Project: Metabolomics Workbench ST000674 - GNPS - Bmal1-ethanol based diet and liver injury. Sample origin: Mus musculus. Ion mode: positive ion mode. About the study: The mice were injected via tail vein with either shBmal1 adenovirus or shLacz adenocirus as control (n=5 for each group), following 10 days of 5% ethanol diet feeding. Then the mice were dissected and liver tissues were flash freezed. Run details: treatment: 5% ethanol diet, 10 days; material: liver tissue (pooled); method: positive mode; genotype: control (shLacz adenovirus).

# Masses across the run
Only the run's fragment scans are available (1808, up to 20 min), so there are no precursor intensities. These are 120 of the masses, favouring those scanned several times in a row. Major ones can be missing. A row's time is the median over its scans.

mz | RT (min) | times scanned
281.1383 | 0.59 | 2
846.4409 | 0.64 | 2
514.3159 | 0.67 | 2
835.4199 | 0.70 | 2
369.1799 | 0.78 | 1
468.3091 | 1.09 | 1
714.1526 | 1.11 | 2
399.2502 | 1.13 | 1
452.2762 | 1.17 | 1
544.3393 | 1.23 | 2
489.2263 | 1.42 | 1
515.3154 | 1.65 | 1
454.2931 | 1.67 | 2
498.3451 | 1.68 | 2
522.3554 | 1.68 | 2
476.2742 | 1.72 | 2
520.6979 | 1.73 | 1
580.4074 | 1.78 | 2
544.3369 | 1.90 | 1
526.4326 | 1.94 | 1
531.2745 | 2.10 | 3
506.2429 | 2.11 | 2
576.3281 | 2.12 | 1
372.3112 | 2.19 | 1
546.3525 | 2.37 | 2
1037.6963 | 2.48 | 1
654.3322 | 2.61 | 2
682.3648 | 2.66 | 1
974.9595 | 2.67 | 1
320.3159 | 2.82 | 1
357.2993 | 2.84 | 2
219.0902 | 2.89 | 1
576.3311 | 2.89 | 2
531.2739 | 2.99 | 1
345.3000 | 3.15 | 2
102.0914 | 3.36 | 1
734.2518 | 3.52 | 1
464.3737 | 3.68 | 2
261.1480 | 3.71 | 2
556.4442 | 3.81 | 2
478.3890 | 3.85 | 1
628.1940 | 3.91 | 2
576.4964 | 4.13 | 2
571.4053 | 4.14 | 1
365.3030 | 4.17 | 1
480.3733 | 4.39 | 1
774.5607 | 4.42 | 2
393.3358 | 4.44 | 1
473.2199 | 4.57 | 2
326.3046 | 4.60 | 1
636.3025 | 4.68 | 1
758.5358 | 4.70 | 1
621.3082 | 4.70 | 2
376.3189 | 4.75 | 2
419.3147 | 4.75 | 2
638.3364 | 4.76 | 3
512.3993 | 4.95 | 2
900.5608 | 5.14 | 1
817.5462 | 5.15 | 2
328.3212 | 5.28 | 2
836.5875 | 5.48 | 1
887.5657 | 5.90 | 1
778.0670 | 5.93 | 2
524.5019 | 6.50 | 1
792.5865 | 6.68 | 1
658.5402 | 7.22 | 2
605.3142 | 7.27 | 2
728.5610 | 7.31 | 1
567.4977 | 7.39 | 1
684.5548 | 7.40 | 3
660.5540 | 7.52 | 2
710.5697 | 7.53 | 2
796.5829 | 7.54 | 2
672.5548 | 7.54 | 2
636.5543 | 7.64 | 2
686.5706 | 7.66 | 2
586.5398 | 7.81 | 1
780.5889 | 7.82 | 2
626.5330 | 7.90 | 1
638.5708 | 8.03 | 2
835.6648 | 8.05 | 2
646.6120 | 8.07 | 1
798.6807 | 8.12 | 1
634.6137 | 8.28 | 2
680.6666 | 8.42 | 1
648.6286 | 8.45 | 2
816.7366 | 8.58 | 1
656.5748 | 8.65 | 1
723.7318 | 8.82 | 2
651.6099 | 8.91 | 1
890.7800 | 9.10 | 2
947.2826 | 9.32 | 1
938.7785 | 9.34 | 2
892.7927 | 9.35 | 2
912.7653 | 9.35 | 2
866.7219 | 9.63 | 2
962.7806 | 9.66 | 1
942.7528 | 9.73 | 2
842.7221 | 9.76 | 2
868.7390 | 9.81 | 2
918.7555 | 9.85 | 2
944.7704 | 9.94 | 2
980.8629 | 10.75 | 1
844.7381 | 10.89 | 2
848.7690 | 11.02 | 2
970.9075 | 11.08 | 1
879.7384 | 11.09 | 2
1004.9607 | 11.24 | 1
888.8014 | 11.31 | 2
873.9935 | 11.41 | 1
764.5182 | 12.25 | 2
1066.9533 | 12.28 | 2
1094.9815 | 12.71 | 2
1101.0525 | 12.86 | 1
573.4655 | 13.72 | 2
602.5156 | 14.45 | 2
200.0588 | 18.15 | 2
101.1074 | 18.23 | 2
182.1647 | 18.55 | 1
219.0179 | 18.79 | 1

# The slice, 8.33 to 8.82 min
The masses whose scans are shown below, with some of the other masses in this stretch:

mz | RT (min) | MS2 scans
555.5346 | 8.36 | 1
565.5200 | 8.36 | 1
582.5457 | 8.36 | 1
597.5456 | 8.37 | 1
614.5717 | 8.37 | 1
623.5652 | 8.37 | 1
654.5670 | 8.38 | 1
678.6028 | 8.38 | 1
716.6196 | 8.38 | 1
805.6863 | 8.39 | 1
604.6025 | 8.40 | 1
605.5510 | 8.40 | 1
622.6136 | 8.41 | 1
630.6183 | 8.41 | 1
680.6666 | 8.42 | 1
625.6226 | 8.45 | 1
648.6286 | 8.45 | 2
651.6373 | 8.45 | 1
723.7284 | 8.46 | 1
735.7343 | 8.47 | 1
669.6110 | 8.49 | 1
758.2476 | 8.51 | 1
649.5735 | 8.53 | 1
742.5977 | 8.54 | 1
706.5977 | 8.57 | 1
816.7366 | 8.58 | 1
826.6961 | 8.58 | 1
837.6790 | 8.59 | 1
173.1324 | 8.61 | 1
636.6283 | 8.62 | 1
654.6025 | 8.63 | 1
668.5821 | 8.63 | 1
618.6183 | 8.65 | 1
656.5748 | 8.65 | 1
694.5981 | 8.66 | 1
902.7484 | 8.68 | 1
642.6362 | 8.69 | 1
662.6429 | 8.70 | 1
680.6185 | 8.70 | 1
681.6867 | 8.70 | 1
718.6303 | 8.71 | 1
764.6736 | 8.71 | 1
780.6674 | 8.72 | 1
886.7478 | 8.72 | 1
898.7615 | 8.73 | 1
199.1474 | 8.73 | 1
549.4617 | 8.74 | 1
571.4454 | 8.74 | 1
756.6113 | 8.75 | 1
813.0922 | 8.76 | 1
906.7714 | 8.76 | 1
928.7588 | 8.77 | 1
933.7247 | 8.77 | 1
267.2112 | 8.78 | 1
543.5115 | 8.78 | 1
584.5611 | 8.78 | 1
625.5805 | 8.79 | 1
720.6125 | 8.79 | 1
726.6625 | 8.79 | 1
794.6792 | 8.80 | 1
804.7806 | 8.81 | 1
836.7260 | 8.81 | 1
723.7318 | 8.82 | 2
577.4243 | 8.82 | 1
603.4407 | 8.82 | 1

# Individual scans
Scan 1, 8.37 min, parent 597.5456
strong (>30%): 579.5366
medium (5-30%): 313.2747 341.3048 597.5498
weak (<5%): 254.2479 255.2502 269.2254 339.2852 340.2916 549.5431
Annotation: Ion C37H73O5+, likely [M+H]+ of C37H72O5; structure open.
Annotated peaks:
313.2747 C19H37O3+
341.3048 C21H41O3+
579.5366 C37H71O4+ (H2O lost)
597.5498 C37H73O5+ (precursor)

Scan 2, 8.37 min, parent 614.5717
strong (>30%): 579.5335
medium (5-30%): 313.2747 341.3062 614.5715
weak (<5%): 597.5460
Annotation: Comes out with scan 1, and the two masses fit one molecule, C37H72O5, as [M+H]+ there and [M+NH4]+ here. diacylglycerol; DG 16:0_18:0; C37H72O5; [M+NH4]+.
Annotated peaks:
313.2747 C19H37O3+
341.3062 C21H41O3+
579.5335 C37H71O4+ (H2O + NH3 lost)
597.5460 C37H73O5+ (NH3 lost)
614.5715 C37H76NO5+ (precursor)

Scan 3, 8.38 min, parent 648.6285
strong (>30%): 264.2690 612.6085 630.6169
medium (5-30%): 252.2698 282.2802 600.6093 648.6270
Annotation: Cer 18:1;O2/24:1, C42H81NO3, [M+H]+; ceramide by its class-specific fragments.
Annotated peaks:
252.2698 C17H34N+
264.2690 C18H34N+
282.2802 C18H36NO+
600.6093 C41H78NO+ (CH4O2 lost)
612.6085 C42H78NO+ (2 H2O lost)
630.6169 C42H80NO2+ (H2O lost)
648.6270 C42H82NO3+ (precursor)

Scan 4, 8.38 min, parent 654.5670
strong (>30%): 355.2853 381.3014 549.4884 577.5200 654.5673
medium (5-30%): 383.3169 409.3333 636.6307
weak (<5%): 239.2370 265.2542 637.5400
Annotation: Ion C39H76NO6+, likely [M+NH4]+ of C39H72O6; structure open.
Annotated peaks:
355.2853 C21H39O4+
381.3014 C23H41O4+
383.3169 C23H43O4+
409.3333 C25H45O4+
549.4884 C35H65O4+
577.5200 C37H69O4+ (C2H7NO2 lost)
654.5673 C39H76NO6+ (precursor)

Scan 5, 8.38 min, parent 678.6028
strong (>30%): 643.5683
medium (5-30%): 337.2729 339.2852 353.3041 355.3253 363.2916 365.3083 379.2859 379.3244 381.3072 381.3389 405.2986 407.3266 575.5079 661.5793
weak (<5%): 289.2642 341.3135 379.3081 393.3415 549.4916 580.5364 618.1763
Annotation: Level 3: DG 39:3 | C42H76O5 | [M+NH4]+.
Annotated peaks:
337.2729 C21H37O3+
353.3041 C22H41O3+
363.2916 C23H39O3+
379.2859 C23H39O4+
381.3389 C24H45O3+
549.4916 C35H65O4+
643.5683 C42H75O4+ (H2O + NH3 lost)
661.5793 C42H77O5+ (NH3 lost)

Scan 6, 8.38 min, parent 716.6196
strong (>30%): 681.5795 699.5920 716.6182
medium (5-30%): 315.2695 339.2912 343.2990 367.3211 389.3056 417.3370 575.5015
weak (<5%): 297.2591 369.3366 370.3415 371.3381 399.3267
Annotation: Lipid: DG 42:5 (C45H78O5, [M+NH4]+). Only the total of carbons and double bonds is known.
Annotated peaks:
315.2695 C22H35O+
339.2912 C21H39O3+
343.2990 C24H39O+
367.3211 C23H43O3+
389.3056 C25H41O3+
417.3370 C27H45O3+
575.5015 C37H67O4+
681.5795 C45H77O4+ (H2O + NH3 lost)
699.5920 C45H79O5+ (NH3 lost)
716.6182 C45H82NO5+ (precursor)

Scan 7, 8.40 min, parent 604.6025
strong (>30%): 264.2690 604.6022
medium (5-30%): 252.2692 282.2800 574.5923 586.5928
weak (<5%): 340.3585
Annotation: The ion is C40H78NO2+. Likely class: Sphingolipids.
Annotated peaks:
252.2692 C17H34N+
264.2690 C18H34N+
282.2800 C18H36NO+
340.3585 C22H46NO+
574.5923 C39H76NO+ (CH2O lost)
586.5928 C40H76NO+ (H2O lost)
604.6022 C40H78NO2+ (precursor)

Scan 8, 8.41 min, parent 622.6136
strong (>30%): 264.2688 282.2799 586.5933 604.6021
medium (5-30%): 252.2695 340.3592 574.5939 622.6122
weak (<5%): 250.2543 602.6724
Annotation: The fragments point to ceramide: Cer 18:1;O2/22:0, C40H79NO3, [M+H]+.
Annotated peaks:
252.2695 C17H34N+
264.2688 C18H34N+
282.2799 C18H36NO+
340.3592 C22H46NO+
574.5939 C39H76NO+ (CH4O2 lost)
586.5933 C40H76NO+ (2 H2O lost)
604.6021 C40H78NO2+ (H2O lost)
622.6122 C40H80NO3+ (precursor)

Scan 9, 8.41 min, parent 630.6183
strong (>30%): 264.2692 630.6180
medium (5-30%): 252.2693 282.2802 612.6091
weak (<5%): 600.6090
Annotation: Appears at about the same time as scan 3, and together they fit one molecule, C42H81NO3, as [M+H]+ there and [M+H-H2O]+ here. The ion is then C42H80NO2+.
Annotated peaks:
252.2693 C17H34N+
264.2692 C18H34N+
282.2802 C18H36NO+
600.6090 C41H78NO+ (CH2O lost)
612.6091 C42H78NO+ (H2O lost)
630.6180 C42H80NO2+ (precursor)

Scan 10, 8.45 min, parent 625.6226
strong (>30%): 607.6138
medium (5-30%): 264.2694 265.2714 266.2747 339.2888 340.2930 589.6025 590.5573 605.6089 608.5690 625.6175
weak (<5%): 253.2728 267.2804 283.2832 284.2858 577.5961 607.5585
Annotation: Tentatively the lipid Cer 39:1;O2 (C39H77NO3, [M+NH4]+).
Annotated peaks:
264.2694 C18H34N+
339.2888 C21H39O3+
589.6025 C39H77N2O+ (2 H2O lost)
607.6138 C39H79N2O2+ (H2O lost)

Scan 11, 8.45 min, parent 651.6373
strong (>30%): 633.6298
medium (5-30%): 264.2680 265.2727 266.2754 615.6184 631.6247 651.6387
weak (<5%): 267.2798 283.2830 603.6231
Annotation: Ion C41H83N2O3+, likely [M+H]+ of C41H82N2O3; structure open.
Annotated peaks:
264.2680 C18H34N+
615.6184 C41H79N2O+ (2 H2O lost)
633.6298 C41H81N2O2+ (H2O lost)
651.6387 C41H83N2O3+ (precursor)
Ranked candidates for C41H82N2O3 [M+H]+:
CCCCCCCCCCCCCC=CC(O)C(CO)NC(=O)CCCCCCCCCCCCCCCCCCCCCCN (in silico) 0.15
CCCCCCCCCCCCCC=CC(O)C(CO)NC(=O)NCCCCCCCCCCCCCCCCCCCCCC (in silico) 0.06
other 0.79

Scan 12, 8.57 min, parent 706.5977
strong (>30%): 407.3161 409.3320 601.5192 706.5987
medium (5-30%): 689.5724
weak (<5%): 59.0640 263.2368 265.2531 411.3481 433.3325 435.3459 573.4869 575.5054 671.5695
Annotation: Lipid: TG 40:3 (C43H76O6, [M+NH4]+). Only the total of carbons and double bonds is known.
Annotated peaks:
263.2368 C18H31O+
407.3161 C25H43O4+
409.3320 C25H45O4+
433.3325 C27H45O4+
435.3459 C27H47O4+
573.4869 C37H65O4+
601.5192 C39H69O4+
689.5724 C43H77O6+ (NH3 lost)
706.5987 C43H80NO6+ (precursor)

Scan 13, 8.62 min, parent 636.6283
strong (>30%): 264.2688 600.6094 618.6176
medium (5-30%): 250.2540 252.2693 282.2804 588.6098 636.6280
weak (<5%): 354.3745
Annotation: ceramide; Cer 18:1;O2/23:0; C41H81NO3; [M+H]+.
Annotated peaks:
250.2540 C17H32N+
252.2693 C17H34N+
264.2688 C18H34N+
282.2804 C18H36NO+
354.3745 C23H48NO+
588.6098 C40H78NO+ (CH4O2 lost)
600.6094 C41H78NO+ (2 H2O lost)
618.6176 C41H80NO2+ (H2O lost)
636.6280 C41H82NO3+ (precursor)

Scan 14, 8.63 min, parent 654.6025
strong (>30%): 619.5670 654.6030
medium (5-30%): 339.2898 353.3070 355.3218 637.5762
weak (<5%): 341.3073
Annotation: Fragments are those of a diacylglycerol. Mass fits DG 18:1_19:0, C40H76O5, as [M+NH4]+. Chain lengths come from the fragments; sn-positions and double-bond positions are open.
Annotated peaks:
339.2898 C21H39O3+
341.3073 C21H41O3+
353.3070 C22H41O3+
355.3218 C22H43O3+
619.5670 C40H75O4+ (H2O + NH3 lost)
637.5762 C40H77O5+ (NH3 lost)
654.6030 C40H80NO5+ (precursor)

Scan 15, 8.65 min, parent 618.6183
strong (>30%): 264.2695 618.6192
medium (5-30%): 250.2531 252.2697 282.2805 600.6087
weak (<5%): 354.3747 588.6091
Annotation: Comes out with scan 13, and together they fit one molecule, C41H81NO3, as [M+H]+ there and [M+H-H2O]+ here. That would make the ion C41H80NO2+.
Annotated peaks:
250.2531 C17H32N+
252.2697 C17H34N+
264.2695 C18H34N+
282.2805 C18H36NO+
588.6091 C40H78NO+ (CH2O lost)
600.6087 C41H78NO+ (H2O lost)
618.6192 C41H80NO2+ (precursor)

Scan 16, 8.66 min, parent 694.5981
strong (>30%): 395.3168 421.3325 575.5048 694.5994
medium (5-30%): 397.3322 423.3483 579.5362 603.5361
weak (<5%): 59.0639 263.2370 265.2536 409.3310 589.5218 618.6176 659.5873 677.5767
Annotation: Ion C42H80NO6+, likely [M+NH4]+ of C42H76O6; structure open.
Annotated peaks:
395.3168 C24H43O4+
397.3322 C24H45O4+
421.3325 C26H45O4+
423.3483 C26H47O4+
575.5048 C37H67O4+
579.5362 C37H71O4+
603.5361 C39H71O4+ (C3H9NO2 lost)
677.5767 C42H77O6+ (NH3 lost)
694.5994 C42H80NO6+ (precursor)

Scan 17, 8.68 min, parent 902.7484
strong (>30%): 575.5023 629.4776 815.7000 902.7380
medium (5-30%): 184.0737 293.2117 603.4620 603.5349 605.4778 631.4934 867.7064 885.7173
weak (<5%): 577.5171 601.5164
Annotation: The ion is C55H100NO8+.
Annotated peaks:
293.2117 C18H29O3+
575.5023 C37H67O4+
603.4620 C37H63O6+
603.5349 C39H71O4+
605.4778 C37H65O6+
629.4776 C39H65O6+
631.4934 C39H67O6+
815.7000 C51H93NO6+•
867.7064 C55H95O7+ (H2O + NH3 lost)
885.7173 C55H97O8+ (NH3 lost)
902.7380 C55H100NO8+ (precursor)

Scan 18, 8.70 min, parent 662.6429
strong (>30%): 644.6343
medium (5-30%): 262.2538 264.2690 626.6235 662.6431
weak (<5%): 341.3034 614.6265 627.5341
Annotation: Ion C43H84NO3+, likely [M+H]+ of C43H83NO3; structure open.
Annotated peaks:
262.2538 C18H32N+
264.2690 C18H34N+
626.6235 C43H80NO+ (2 H2O lost)
644.6343 C43H82NO2+ (H2O lost)
662.6431 C43H84NO3+ (precursor)

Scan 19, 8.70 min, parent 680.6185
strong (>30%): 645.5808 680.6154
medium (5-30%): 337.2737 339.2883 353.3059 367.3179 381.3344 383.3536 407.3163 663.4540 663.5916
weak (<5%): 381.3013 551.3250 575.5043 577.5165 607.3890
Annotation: Ion C42H82NO5+, likely [M+NH4]+ of C42H78O5; structure open.
Annotated peaks:
337.2737 C21H37O3+
339.2883 C21H39O3+
353.3059 C22H41O3+
383.3536 C24H47O3+
645.5808 C42H77O4+ (H2O + NH3 lost)
663.5916 C42H79O5+ (NH3 lost)
680.6154 C42H82NO5+ (precursor)

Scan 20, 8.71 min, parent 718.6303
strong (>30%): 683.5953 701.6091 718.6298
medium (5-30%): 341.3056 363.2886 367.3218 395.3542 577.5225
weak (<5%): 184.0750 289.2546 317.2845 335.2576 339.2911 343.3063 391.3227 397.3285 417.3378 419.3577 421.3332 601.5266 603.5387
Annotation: Lipid: DG 42:4 (C45H80O5, [M+NH4]+). Only the total of carbons and double bonds is known.
Annotated peaks:
289.2546 C20H33O+
339.2911 C21H39O3+
341.3056 C21H41O3+
363.2886 C23H39O3+
367.3218 C23H43O3+
391.3227 C25H43O3+
395.3542 C25H47O3+
417.3378 C27H45O3+
577.5225 C37H69O4+
683.5953 C45H79O4+ (H2O + NH3 lost)
701.6091 C45H81O5+ (NH3 lost)
718.6298 C45H84NO5+ (precursor)

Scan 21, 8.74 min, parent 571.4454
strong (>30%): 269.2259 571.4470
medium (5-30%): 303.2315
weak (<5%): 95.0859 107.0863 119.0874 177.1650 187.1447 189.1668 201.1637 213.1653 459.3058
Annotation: Likely VAE 18:2, CCCCCC=CCC=CCCCCCCCC(=O)OCC=C(C)C=CC=C(C)C=CC1=C(C)CCCC1(C)C or a close isomer (C38H60O2, [M+Na]+).

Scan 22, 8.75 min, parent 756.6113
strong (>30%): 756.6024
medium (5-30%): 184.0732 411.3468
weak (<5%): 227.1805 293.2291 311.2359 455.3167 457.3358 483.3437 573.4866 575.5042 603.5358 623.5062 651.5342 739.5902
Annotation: [M+NH4]+ of TG 44:6, C47H78O6 (rule-based lipid annotation).
Annotated peaks:
293.2291 C22H29+
311.2359 C22H31O+
411.3468 C25H47O4+
455.3167 C29H43O4+
573.4866 C37H65O4+
623.5062 C41H67O4+
651.5342 C43H71O4+
739.5902 C47H79O6+ (NH3 lost)

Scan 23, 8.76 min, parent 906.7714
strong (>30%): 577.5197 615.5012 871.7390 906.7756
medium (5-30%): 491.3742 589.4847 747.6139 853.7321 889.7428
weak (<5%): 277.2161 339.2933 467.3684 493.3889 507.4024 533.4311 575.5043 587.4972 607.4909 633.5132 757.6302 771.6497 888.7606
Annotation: Tentative composition C55H104NO8+.
Annotated peaks:
277.2161 C18H29O2+
491.3742 C30H51O5+
493.3889 C30H53O5+
507.4024 C31H55O5+
575.5043 C37H67O4+
577.5197 C37H69O4+
589.4847 C37H65O5+
607.4909 C37H67O6+
633.5132 C39H69O6+
747.6139 C46H83O7+
853.7321 C55H97O6+ (2 H2O + NH3 lost)
871.7390 C55H99O7+ (H2O + NH3 lost)
906.7756 C55H104NO8+ (precursor)

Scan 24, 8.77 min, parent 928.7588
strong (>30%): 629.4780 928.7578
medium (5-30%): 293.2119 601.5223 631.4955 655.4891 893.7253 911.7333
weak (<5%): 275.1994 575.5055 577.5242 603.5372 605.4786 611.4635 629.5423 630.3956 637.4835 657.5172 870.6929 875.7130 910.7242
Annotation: The ion is C55H103NNaO8+. Another ion of the same compound would help confirm this.
Annotated peaks:
293.2119 C18H29O3+
577.5242 C37H69O4+
601.5223 C39H69O4+
629.4780 C37H66NaO6+
655.4891 C39H68NaO6+
911.7333 C55H100NaO8+ (NH3 lost)
928.7578 C55H103NNaO8+ (precursor)

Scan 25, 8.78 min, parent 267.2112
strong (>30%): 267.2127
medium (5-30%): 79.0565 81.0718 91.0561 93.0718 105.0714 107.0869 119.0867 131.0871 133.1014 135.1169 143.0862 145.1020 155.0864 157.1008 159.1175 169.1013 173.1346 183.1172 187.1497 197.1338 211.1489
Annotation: The ion is C20H27+.
Annotated peaks:
119.0867 C9H11+
133.1014 C10H13+
135.1169 C10H15+
143.0862 C11H11+
145.1020 C11H13+
155.0864 C12H11+
157.1008 C12H13+
159.1175 C12H15+
169.1013 C13H13+ (C7H14 lost)
183.1172 C14H15+ (C6H12 lost)
187.1497 C14H19+ (C6H8 lost)
197.1338 C15H17+ (C5H10 lost)
211.1489 C16H19+ (C4H8 lost)
267.2127 C20H27+ (precursor)

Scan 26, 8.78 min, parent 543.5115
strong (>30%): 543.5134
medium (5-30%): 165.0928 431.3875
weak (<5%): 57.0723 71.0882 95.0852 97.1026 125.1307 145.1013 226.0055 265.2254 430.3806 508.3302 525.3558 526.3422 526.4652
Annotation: Low-mass fragments fit 145.1013 C11H13+, 95.0852 C7H11+.

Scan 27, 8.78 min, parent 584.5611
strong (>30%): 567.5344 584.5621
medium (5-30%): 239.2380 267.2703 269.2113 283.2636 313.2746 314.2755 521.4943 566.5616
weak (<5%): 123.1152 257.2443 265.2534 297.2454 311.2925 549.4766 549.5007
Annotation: Ion C36H74NO4+, likely [M+NH4]+ of C36H70O4; structure open.
Annotated peaks:
239.2380 C16H31O+
267.2703 C18H35O+
269.2113 C16H29O3+
283.2636 C18H35O2+
313.2746 C19H37O3+
521.4943 C34H65O3+
567.5344 C36H71O4+ (NH3 lost)
584.5621 C36H74NO4+ (precursor)

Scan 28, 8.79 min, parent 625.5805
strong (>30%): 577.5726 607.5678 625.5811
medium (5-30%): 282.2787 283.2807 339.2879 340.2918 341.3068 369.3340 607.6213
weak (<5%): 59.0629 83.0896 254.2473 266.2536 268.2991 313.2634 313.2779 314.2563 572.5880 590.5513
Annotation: Formula candidates: C38H78N2O2P+, score 0.10.

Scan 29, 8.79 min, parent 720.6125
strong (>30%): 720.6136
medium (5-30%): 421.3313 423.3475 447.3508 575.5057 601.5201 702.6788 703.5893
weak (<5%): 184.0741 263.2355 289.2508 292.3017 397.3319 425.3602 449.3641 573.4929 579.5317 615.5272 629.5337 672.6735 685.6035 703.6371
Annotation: Level 3: TG 41:3 | C44H78O6 | [M+NH4]+. Only the total of carbons and double bonds is known.
Annotated peaks:
397.3319 C24H45O4+
421.3313 C26H45O4+
423.3475 C26H47O4+
447.3508 C28H47O4+
449.3641 C28H49O4+
573.4929 C37H65O4+
575.5057 C37H67O4+
601.5201 C39H69O4+
685.6035 C44H79NO4+•
703.5893 C44H79O6+ (NH3 lost)
720.6136 C44H82NO6+ (precursor)

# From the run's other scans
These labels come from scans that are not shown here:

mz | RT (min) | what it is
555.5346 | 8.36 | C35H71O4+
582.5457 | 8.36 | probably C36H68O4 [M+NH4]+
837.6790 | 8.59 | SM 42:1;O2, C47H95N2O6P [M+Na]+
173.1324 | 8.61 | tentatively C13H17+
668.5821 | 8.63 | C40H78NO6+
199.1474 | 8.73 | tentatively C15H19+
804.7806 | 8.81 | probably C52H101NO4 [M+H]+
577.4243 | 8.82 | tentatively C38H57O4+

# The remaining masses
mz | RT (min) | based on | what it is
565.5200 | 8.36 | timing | probably [M+H]+ of the molecule that gives 582.5457 (C36H68O4)
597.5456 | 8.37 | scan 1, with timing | probably [M+H]+ of the molecule that gives 614.5717 (DG 16:0_18:0)
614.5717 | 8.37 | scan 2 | DG 16:0_18:0, C37H72O5 [M+NH4]+
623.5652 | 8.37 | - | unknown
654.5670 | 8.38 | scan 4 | probably C39H72O6 [M+NH4]+
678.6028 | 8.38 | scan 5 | DG 39:3, C42H76O5 [M+NH4]+
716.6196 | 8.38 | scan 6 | DG 42:5, C45H78O5 [M+NH4]+
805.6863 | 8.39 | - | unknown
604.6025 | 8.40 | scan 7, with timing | probably [M+H-H2O]+ of the molecule that gives 622.6136 (Cer 18:1;O2/22:0)
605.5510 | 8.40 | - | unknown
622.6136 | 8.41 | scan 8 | Cer 18:1;O2/22:0, C40H79NO3 [M+H]+
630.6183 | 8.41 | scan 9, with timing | probably [M+H-H2O]+ of the molecule that gives 648.6286 (Cer 18:1;O2/24:1)
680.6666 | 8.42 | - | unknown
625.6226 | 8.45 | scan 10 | tentatively Cer 39:1;O2, C39H77NO3 [M+NH4]+
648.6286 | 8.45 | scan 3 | Cer 18:1;O2/24:1, C42H81NO3 [M+H]+
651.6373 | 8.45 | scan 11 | probably C41H82N2O3 [M+H]+
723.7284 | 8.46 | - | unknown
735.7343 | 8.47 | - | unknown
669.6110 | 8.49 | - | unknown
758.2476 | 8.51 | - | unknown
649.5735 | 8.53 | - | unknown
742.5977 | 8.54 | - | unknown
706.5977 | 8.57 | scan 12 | TG 40:3, C43H76O6 [M+NH4]+
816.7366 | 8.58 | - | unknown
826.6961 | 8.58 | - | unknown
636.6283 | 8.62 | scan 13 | Cer 18:1;O2/23:0, C41H81NO3 [M+H]+
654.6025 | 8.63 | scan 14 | DG 18:1_19:0, C40H76O5 [M+NH4]+
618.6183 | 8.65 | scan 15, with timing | probably [M+H-H2O]+ of the molecule that gives 636.6283 (Cer 18:1;O2/23:0)
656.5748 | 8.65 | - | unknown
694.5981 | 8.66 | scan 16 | probably C42H76O6 [M+NH4]+
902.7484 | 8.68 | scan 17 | C55H100NO8+
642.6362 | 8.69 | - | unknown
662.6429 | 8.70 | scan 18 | probably C43H83NO3 [M+H]+
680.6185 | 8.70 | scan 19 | probably C42H78O5 [M+NH4]+
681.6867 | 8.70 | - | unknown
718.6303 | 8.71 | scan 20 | DG 42:4, C45H80O5 [M+NH4]+
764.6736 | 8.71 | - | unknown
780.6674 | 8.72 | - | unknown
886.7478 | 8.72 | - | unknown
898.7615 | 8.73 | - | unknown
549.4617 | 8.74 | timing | probably [M+H]+ of the molecule that gives 571.4454 (likely VAE 18:2 or an isomer)
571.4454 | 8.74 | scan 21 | likely VAE 18:2 or an isomer, C38H60O2 [M+Na]+
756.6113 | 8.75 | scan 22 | TG 44:6, C47H78O6 [M+NH4]+
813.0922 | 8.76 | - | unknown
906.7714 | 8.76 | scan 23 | tentatively C55H104NO8+
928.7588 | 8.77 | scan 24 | probably C55H103NNaO8+
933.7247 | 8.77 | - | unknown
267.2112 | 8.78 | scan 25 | C20H27+
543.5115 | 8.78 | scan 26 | unknown
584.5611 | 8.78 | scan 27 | probably C36H70O4 [M+NH4]+
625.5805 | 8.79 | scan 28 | unknown
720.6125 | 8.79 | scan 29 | TG 41:3, C44H78O6 [M+NH4]+
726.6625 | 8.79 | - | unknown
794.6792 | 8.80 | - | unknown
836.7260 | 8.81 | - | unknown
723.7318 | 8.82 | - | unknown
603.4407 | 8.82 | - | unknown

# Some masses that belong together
- At 8.36 min, 2 masses probably come from one molecule, C36H68O4: 582.5457 [M+NH4]+ and 565.5200 [M+H]+.
- At 8.37 min, 2 masses probably come from one molecule, DG 16:0_18:0 (C37H72O5): 614.5717 [M+NH4]+ and 597.5456 [M+H]+.
- At 8.41 min, 2 masses probably come from one molecule, Cer 18:1;O2/22:0 (C40H79NO3): 622.6136 [M+H]+ and 604.6025 [M+H-H2O]+.
- At 8.45 min, 2 masses probably come from one molecule, Cer 18:1;O2/24:1 (C42H81NO3): 648.6286 [M+H]+ and 630.6183 [M+H-H2O]+.
- At 8.62 min, 2 masses probably come from one molecule, Cer 18:1;O2/23:0 (C41H81NO3): 636.6283 [M+H]+ and 618.6183 [M+H-H2O]+.
- At 8.74 min, 2 masses probably come from one molecule, likely VAE 18:2 or an isomer (C38H60O2): 571.4454 [M+Na]+ and 549.4617 [M+H]+.